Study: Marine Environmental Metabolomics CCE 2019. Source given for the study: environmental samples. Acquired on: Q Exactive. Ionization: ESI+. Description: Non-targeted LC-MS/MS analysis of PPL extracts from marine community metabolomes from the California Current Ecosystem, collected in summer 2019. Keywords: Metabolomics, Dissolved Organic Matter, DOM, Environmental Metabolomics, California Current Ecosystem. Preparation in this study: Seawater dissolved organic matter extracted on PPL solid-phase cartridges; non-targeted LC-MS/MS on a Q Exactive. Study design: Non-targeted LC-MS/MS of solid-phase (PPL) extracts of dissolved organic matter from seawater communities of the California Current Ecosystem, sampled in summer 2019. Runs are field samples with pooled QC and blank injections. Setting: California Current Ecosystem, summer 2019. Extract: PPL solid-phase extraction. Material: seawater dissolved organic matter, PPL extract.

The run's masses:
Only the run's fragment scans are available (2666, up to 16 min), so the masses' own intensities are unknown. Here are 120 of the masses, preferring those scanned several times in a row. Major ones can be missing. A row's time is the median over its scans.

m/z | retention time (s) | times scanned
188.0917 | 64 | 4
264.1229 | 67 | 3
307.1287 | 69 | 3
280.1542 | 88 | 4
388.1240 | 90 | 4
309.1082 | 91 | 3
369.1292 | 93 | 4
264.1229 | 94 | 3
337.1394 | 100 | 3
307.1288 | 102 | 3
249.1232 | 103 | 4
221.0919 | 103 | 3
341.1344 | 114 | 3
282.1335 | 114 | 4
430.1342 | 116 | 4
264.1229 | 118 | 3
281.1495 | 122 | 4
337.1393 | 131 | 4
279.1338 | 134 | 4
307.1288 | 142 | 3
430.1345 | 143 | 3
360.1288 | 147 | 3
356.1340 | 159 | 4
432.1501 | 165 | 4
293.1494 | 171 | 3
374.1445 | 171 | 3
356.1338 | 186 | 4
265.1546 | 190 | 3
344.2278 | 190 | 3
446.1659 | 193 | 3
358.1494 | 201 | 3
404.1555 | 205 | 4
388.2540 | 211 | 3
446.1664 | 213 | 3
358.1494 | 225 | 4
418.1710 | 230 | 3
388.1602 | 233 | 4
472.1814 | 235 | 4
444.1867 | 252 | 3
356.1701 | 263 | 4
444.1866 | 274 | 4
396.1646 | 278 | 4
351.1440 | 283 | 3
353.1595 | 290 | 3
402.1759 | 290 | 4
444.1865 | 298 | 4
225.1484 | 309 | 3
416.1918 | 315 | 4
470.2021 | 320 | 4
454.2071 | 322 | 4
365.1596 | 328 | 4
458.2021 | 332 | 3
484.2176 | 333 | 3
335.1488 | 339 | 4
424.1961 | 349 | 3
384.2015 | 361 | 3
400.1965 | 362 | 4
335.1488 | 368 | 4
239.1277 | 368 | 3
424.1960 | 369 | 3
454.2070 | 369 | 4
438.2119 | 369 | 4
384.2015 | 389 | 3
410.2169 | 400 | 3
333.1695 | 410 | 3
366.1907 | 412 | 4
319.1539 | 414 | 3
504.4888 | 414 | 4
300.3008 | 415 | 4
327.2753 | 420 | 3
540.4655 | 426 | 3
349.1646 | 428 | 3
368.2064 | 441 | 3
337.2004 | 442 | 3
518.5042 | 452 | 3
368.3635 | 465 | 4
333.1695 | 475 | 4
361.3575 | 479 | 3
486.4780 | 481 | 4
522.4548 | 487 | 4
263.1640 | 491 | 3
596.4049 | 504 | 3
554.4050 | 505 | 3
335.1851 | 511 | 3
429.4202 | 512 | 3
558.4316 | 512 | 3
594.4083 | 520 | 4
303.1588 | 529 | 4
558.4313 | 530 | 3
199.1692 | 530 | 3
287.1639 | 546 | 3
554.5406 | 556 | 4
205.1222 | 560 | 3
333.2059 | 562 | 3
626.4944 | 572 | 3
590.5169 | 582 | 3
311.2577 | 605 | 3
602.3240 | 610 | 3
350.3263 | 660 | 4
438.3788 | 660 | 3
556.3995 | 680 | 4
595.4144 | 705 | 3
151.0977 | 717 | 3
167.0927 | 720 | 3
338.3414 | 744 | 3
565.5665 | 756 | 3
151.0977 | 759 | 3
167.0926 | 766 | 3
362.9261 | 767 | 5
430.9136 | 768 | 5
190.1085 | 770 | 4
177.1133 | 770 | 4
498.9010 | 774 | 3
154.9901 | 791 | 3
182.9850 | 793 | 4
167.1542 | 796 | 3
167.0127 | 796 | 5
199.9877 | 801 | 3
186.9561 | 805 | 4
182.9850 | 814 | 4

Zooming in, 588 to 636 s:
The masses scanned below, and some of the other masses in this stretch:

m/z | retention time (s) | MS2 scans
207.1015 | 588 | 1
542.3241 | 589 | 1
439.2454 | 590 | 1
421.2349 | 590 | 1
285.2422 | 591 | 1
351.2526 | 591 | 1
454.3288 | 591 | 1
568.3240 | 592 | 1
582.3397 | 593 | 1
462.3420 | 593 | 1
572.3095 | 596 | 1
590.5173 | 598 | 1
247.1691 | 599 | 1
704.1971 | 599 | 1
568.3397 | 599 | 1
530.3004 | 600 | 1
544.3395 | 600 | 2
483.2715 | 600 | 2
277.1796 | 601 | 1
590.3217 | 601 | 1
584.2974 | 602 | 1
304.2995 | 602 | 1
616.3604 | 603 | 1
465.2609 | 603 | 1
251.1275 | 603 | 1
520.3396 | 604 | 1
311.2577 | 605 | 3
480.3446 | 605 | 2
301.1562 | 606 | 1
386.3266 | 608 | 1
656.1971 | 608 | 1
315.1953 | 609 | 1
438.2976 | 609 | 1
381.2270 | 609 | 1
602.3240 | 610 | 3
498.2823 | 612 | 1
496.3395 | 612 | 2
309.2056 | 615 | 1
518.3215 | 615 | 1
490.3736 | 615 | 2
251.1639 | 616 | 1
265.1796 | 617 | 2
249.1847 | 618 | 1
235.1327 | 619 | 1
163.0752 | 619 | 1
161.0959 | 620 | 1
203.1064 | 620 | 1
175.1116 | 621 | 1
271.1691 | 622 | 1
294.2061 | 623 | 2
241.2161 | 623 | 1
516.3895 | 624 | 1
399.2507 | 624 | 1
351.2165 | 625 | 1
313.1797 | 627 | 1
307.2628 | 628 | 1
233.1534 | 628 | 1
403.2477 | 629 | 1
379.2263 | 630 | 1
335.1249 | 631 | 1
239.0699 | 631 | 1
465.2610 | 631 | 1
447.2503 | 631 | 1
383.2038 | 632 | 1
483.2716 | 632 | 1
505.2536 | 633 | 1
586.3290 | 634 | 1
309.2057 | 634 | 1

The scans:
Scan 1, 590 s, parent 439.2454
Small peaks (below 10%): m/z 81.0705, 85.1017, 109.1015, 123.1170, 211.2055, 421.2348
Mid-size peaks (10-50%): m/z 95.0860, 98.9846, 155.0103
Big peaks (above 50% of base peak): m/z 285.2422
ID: Ion formula C20H40O8P+; adduct and structure open.

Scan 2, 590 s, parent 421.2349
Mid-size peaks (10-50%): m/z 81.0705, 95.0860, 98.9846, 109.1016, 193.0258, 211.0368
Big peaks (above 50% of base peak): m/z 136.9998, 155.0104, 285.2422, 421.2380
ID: A weak lead: LPG 14:0, C20H41O9P, [M+H-2H2O]+.
Assigned peaks: 81.0705 = C6H9+; 95.0860 = C7H11+; 98.9846 = H4O4P+; 109.1016 = C8H13+; 136.9998 = C3H6O4P+; 155.0104 = C3H8O5P+; 193.0258 = C6H10O5P+; 211.0368 = C6H12O6P+; 421.2380 = C20H38O7P+ precursor

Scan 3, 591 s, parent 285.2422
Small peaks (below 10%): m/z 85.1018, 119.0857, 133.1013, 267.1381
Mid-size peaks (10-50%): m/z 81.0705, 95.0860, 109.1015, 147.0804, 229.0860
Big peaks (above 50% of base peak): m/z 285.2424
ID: Ion formula probably C17H33O3+.

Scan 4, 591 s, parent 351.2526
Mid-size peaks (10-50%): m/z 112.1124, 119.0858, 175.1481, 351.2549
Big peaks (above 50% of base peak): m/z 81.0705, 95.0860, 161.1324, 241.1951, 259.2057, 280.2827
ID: A weak lead: MG 18:4, C21H34O4, [M+H]+.
Assigned peaks: 81.0705 = C6H9+; 95.0860 = C7H11+; 119.0858 = C9H11+; 161.1324 = C12H17+ (loss of C9H18O4); 175.1481 = C13H19+ (loss of C8H16O4); 241.1951 = C18H25+; 259.2057 = C18H27O+ (loss of C3H8O3); 351.2549 = C21H35O4+ precursor

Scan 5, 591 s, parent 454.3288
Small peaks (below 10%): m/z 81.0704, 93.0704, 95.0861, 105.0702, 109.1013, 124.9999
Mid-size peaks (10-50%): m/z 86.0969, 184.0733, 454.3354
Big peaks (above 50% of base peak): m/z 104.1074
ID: Likely the lipid LPC O-14:0 (C22H48NO6P, [M+H]+).
Assigned peaks: 81.0704 = C6H9+; 86.0969 = C5H12N+; 104.1074 = C5H14NO+; 124.9999 = C2H6O4P+; 184.0733 = C5H15NO4P+; 454.3354 = C22H49NO6P+ precursor

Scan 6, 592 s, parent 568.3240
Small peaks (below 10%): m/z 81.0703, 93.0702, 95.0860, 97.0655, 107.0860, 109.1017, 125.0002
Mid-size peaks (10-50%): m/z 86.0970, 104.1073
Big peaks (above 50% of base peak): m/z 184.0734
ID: A weak lead: PC 18:1;O2, C26H50NO10P, [M+H]+.
Assigned peaks: 81.0703 = C6H9+; 86.0970 = C5H12N+; 93.0702 = C7H9+; 95.0860 = C7H11+; 104.1073 = C5H14NO+; 107.0860 = C8H11+; 125.0002 = C2H6O4P+; 184.0734 = C5H15NO4P+

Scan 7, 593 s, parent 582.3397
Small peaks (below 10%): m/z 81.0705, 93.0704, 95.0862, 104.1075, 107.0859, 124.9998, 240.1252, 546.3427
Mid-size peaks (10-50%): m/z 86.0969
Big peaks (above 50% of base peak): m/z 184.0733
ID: Tentative formulas, best first: C32H49NNaO7+, score 0.22. Low-mass fragments fit 104.1075 C5H14NO+, 86.0969 C5H12N+.

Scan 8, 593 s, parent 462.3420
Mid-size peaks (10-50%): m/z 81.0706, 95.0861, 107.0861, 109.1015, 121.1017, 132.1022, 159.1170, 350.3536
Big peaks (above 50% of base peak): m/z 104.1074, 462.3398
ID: Tentative formulas, best first: C24H48NO7+, score 0.61. Assuming C24H48NO7+: fragment formulas: 159.1170 C12H15+, 109.1015 C8H13+, 107.0861 C8H11+, 95.0861 C7H11+, 81.0706 C6H9+.

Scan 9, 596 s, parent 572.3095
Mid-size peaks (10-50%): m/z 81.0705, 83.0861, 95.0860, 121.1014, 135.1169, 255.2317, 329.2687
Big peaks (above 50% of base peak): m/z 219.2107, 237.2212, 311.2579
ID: Likely the lipid SQMG 16:1 (C25H46O11S, [M+NH4]+).
Assigned peaks: 81.0705 = C6H9+; 83.0861 = C6H11+; 95.0860 = C7H11+; 135.1169 = C10H15+; 219.2107 = C16H27+; 237.2212 = C16H29O+

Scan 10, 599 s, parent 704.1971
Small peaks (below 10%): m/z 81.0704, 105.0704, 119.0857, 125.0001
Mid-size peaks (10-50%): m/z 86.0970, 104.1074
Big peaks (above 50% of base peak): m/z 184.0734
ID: Low-mass fragments fit 104.1074 C5H14NO+, 86.0970 C5H12N+. Commonly read as 104.1074 (choline), though other structures fit.

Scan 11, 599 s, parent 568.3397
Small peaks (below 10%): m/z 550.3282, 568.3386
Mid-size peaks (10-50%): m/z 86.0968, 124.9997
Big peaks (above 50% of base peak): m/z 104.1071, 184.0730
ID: lysophosphatidylcholine; LPC 22:6; C30H50NO7P; [M+H]+.
Assigned peaks: 86.0968 = C5H12N+; 104.1071 = C5H14NO+; 124.9997 = C2H6O4P+; 184.0730 = C5H15NO4P+; 568.3386 = C30H51NO7P+ precursor

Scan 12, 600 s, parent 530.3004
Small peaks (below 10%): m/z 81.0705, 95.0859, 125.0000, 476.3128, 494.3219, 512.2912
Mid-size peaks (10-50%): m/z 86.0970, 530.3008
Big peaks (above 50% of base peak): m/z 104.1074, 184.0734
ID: Tentative formulas, best first: C32H40N3O4+, score 0.22. Low-mass fragments fit 104.1074 C5H14NO+, 86.0970 C5H12N+. Commonly read as 104.1074 (choline), though other structures fit.

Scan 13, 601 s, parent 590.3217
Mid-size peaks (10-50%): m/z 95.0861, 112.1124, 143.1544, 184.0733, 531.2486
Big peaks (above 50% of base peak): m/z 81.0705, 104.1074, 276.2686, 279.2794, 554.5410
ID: Elutes with scan 11, and together they fit one molecule, C30H50NO7P, as [M+H]+ there and [M+Na]+ here. That would make the ion C30H50NNaO7P+.
Assigned peaks: 81.0705 = C6H9+; 95.0861 = C7H11+; 104.1074 = C5H14NO+; 112.1124 = C7H14N+; 276.2686 = C19H34N+; 531.2486 = C27H41NaO7P+ (loss of C3H9N)

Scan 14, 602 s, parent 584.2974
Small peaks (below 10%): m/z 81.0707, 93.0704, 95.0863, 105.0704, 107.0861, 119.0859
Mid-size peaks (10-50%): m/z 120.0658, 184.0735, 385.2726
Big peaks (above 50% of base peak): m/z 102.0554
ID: Ion formula probably C29H47NO9P+. A better scan would help confirm this.
Assigned peaks: 81.0707 = C6H9+; 93.0704 = C7H9+; 95.0863 = C7H11+; 102.0554 = C4H8NO2+; 105.0704 = C8H9+; 107.0861 = C8H11+; 119.0859 = C9H11+; 120.0658 = C4H10NO3+; 184.0735 = C5H15NO4P+

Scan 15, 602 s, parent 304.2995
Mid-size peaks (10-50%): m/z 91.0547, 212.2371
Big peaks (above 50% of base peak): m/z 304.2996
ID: [M]+ of C21H38N: Benzododecinium, CCCCCCCCCCCC[N+](C)(C)Cc1ccccc1, or an isomer much like it. Likely class: Benzene and substituted derivatives.
Assigned peaks: 91.0547 = C7H7+; 212.2371 = C14H30N+ (loss of C7H8); 304.2996 = C21H38N+ precursor

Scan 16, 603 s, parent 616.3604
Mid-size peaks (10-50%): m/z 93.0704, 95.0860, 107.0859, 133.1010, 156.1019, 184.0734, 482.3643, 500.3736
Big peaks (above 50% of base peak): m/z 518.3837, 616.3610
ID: Low-mass fragments fit 107.0859 C8H11+, 95.0860 C7H11+, 93.0704 C7H9+.

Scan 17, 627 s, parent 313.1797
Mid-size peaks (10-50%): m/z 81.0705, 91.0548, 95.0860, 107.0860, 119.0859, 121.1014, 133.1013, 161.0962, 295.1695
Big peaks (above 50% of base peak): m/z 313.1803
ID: Ion formula C20H25O3+; adduct and structure open.
Assigned peaks: 81.0705 = C6H9+; 91.0548 = C7H7+; 95.0860 = C7H11+; 107.0860 = C8H11+; 119.0859 = C9H11+ (loss of C11H14O3); 161.0962 = C11H13O+ (loss of C9H12O2); 295.1695 = C20H23O2+ (loss of H2O); 313.1803 = C20H25O3+ precursor

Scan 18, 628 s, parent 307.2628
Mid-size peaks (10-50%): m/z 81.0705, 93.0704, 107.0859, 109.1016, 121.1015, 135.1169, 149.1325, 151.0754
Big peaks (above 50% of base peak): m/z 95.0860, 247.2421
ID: Ion formula C20H35O2+; adduct and structure open.
Assigned peaks: 81.0705 = C6H9+; 93.0704 = C7H9+; 95.0860 = C7H11+; 107.0859 = C8H11+; 109.1016 = C8H13+ (loss of C12H22O2); 135.1169 = C10H15+ (loss of C10H20O2); 149.1325 = C11H17+ (loss of C9H18O2); 151.0754 = C9H11O2+ (loss of C11H24); 247.2421 = C18H31+ (loss of C2H4O2)

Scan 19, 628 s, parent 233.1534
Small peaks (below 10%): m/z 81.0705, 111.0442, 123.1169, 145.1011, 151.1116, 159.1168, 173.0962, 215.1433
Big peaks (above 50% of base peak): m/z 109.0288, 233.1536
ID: Ion formula C15H21O2+; adduct and structure open.
Assigned peaks: 109.0288 = C6H5O2+ (loss of C9H16); 123.1169 = C9H15+ (loss of C6H6O2); 151.1116 = C10H15O+ (loss of C5H6O); 233.1536 = C15H21O2+ precursor

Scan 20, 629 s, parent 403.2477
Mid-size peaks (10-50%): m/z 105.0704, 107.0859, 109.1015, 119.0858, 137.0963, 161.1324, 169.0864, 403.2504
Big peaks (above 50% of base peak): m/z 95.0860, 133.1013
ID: Ion formula C24H35O5+; adduct and structure open.
Assigned peaks: 95.0860 = C7H11+; 105.0704 = C8H9+; 107.0859 = C8H11+; 109.1015 = C8H13+; 119.0858 = C9H11+; 137.0963 = C9H13O+; 161.1324 = C12H17+; 169.0864 = C9H13O3+; 403.2504 = C24H35O5+ precursor

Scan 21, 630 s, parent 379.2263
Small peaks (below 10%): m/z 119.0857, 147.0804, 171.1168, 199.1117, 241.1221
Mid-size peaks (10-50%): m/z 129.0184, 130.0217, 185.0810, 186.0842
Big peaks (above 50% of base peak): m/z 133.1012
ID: Ion formula probably C25H31O3+.
Assigned peaks: 119.0857 = C9H11+; 147.0804 = C10H11O+; 171.1168 = C13H15+; 199.1117 = C14H15O+ (loss of C11H16O2); 241.1221 = C16H17O2+ (loss of C9H14O)

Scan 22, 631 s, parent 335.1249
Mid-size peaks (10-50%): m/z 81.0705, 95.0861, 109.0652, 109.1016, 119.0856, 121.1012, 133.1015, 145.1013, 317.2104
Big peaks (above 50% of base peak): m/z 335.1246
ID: Likely Benzyl butyl phthalate, CCCCOC(=O)c1ccccc1C(=O)OCc1ccccc1 or a close isomer (C19H20O4, [M+Na]+). Likely class: Benzene and substituted derivatives. Another ion of the same compound would help confirm this.
Assigned peaks: 81.0705 = C6H9+; 95.0861 = C7H11+; 109.0652 = C7H9O+; 109.1016 = C8H13+; 119.0856 = C9H11+; 335.1246 = C19H20NaO4+ precursor

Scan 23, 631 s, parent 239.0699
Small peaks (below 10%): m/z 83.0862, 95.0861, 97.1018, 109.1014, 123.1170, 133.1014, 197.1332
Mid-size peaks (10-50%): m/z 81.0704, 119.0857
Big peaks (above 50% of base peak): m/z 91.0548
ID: Tentatively Monobenzyl phthalate, O=C(O)c1ccccc1C(=O)OCc1ccccc1 or a related isomer (C15H12O4, [M+H-H2O]+).
Assigned peaks: 91.0548 = C7H7+ (loss of C8H4O3)

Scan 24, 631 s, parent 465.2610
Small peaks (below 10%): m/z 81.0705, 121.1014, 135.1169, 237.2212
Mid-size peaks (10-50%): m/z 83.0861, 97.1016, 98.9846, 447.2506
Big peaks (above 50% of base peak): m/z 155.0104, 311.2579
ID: Ion formula probably C22H42O8P+.

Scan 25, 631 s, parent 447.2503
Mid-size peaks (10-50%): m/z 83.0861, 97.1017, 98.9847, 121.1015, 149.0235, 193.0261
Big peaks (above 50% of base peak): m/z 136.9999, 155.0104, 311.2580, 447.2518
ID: Ion formula probably C22H40O7P+. Likely class: Glycerophospholipids.
Assigned peaks: 83.0861 = C6H11+; 97.1017 = C7H13+; 98.9847 = H4O4P+; 136.9999 = C3H6O4P+; 149.0235 = C8H5O3+; 155.0104 = C3H8O5P+; 193.0261 = C6H10O5P+; 447.2518 = C22H40O7P+ precursor

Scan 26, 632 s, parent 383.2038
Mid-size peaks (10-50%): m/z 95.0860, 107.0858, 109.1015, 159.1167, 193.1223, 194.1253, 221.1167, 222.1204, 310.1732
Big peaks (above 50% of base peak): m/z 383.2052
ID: Ion formula C18H32NaO7+; adduct and structure open. Another ion of the same compound would help confirm this.
Assigned peaks: 95.0860 = C7H11+; 107.0858 = C8H11+; 109.1015 = C8H13+; 159.1167 = C12H15+; 193.1223 = C12H17O2+; 383.2052 = C18H32NaO7+ precursor

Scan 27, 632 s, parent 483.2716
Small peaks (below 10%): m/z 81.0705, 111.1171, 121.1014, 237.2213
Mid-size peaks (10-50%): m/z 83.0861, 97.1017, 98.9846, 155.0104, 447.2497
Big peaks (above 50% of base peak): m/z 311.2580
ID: Ion formula C22H44O9P+; adduct and structure open.

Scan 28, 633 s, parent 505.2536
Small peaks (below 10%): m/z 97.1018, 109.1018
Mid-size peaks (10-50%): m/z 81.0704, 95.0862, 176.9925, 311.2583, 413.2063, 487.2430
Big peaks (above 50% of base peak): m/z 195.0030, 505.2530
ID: Lipid LPG 16:1 (C22H43O9P, [M+Na]+); chains and positions are not fixed.
Assigned peaks: 81.0704 = C6H9+; 95.0862 = C7H11+; 97.1018 = C7H13+; 109.1018 = C8H13+; 176.9925 = C3H7NaO5P+; 195.0030 = C3H9NaO6P+; 311.2583 = C19H35O3+ (loss of C3H8NaO6P); 505.2530 = C22H43NaO9P+ precursor

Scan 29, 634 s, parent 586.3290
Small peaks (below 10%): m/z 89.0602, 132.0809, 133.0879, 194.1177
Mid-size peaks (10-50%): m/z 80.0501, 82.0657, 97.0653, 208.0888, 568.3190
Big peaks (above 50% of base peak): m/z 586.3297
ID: Low-mass fragments fit 132.0809 C9H10N+, 97.0653 C6H9O+, 89.0602 C4H9O2+, 82.0657 C5H8N+, 80.0501 C5H6N+. Commonly read as 89.0602 (polyethylene glycol unit), though other structures fit.

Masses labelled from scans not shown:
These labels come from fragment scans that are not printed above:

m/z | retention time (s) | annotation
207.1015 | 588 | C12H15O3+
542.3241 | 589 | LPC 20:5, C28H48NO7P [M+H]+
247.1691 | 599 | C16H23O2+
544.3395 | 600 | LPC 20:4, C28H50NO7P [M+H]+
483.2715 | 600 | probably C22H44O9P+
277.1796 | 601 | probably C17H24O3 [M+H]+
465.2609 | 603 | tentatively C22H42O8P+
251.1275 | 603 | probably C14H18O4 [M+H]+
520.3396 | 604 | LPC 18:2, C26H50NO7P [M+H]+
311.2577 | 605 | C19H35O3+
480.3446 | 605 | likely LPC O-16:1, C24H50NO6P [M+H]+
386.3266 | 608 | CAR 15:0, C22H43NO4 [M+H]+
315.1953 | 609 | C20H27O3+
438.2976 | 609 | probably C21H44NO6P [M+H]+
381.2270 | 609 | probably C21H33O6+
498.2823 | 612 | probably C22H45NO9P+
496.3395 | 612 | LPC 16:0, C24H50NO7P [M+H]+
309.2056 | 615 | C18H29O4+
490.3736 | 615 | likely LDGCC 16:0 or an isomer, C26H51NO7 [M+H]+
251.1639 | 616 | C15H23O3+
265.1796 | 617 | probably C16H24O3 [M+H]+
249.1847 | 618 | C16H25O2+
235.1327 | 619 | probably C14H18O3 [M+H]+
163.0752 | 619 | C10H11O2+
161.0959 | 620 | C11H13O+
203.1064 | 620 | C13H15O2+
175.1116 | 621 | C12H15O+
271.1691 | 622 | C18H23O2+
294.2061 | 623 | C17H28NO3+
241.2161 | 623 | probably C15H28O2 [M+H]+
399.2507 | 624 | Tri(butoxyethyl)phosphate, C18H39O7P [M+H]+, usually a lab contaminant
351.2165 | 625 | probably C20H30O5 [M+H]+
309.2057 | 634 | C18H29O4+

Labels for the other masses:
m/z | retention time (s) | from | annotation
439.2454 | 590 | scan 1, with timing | probably [M+H-H2O]+ of the molecule that gives 421.2349 (tentatively LPG 14:0)
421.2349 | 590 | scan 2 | tentatively LPG 14:0, C20H41O9P [M+H-2H2O]+
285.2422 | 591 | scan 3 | tentatively C17H33O3+
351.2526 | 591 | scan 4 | tentatively MG 18:4, C21H34O4 [M+H]+
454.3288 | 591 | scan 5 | likely LPC O-14:0, C22H48NO6P [M+H]+
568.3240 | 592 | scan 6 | tentatively PC 18:1;O2, C26H50NO10P [M+H]+
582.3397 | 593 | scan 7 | unknown
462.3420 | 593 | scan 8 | unknown
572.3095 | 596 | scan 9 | likely SQMG 16:1, C25H46O11S [M+NH4]+
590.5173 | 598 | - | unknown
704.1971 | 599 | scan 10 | unknown
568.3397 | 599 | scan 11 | LPC 22:6, C30H50NO7P [M+H]+
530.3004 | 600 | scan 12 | unknown
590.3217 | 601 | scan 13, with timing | probably [M+Na]+ of the molecule that gives 568.3397 (LPC 22:6)
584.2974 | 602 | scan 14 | tentatively C29H47NO9P+
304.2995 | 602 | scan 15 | Benzododecinium or an isomer, C21H38N [M]+, usually a lab contaminant
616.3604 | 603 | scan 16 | unknown
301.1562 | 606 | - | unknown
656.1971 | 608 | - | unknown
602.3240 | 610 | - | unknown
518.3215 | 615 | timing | probably [M+Na]+ of the molecule that gives 496.3395 (LPC 16:0)
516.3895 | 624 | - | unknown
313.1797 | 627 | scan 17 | C20H25O3+
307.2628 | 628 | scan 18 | C20H35O2+
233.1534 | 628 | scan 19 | C15H21O2+
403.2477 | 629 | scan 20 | C24H35O5+
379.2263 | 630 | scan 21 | tentatively C25H31O3+
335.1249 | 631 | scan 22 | likely Benzyl butyl phthalate or an isomer, C19H20O4 [M+Na]+, usually a lab contaminant
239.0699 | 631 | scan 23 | tentatively Monobenzyl phthalate or an isomer, C15H12O4 [M+H-H2O]+, usually a lab contaminant
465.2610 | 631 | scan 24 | tentatively C22H42O8P+
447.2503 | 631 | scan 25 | tentatively C22H40O7P+
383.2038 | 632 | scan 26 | probably C18H32NaO7+
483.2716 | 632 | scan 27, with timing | probably [M+H]+ of the molecule that gives 505.2536 (LPG 16:1)
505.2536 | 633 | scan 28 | LPG 16:1, C22H43O9P [M+Na]+
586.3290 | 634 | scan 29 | unknown

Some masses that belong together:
- At 590 s, 2 masses probably come from one molecule, tentatively LPG 14:0 (C20H41O9P): 421.2349 [M+H-2H2O]+ and 439.2454 [M+H-H2O]+.
- At 599 s, 2 masses probably come from one molecule, LPC 22:6 (C30H50NO7P): 568.3397 [M+H]+ and 590.3217 [M+Na]+.
- At 612 s, 2 masses probably come from one molecule, LPC 16:0 (C24H50NO7P): 496.3395 [M+H]+ and 518.3215 [M+Na]+.
- At 633 s, 2 masses probably come from one molecule, LPG 16:1 (C22H43O9P): 505.2536 [M+Na]+ and 483.2716 [M+H]+.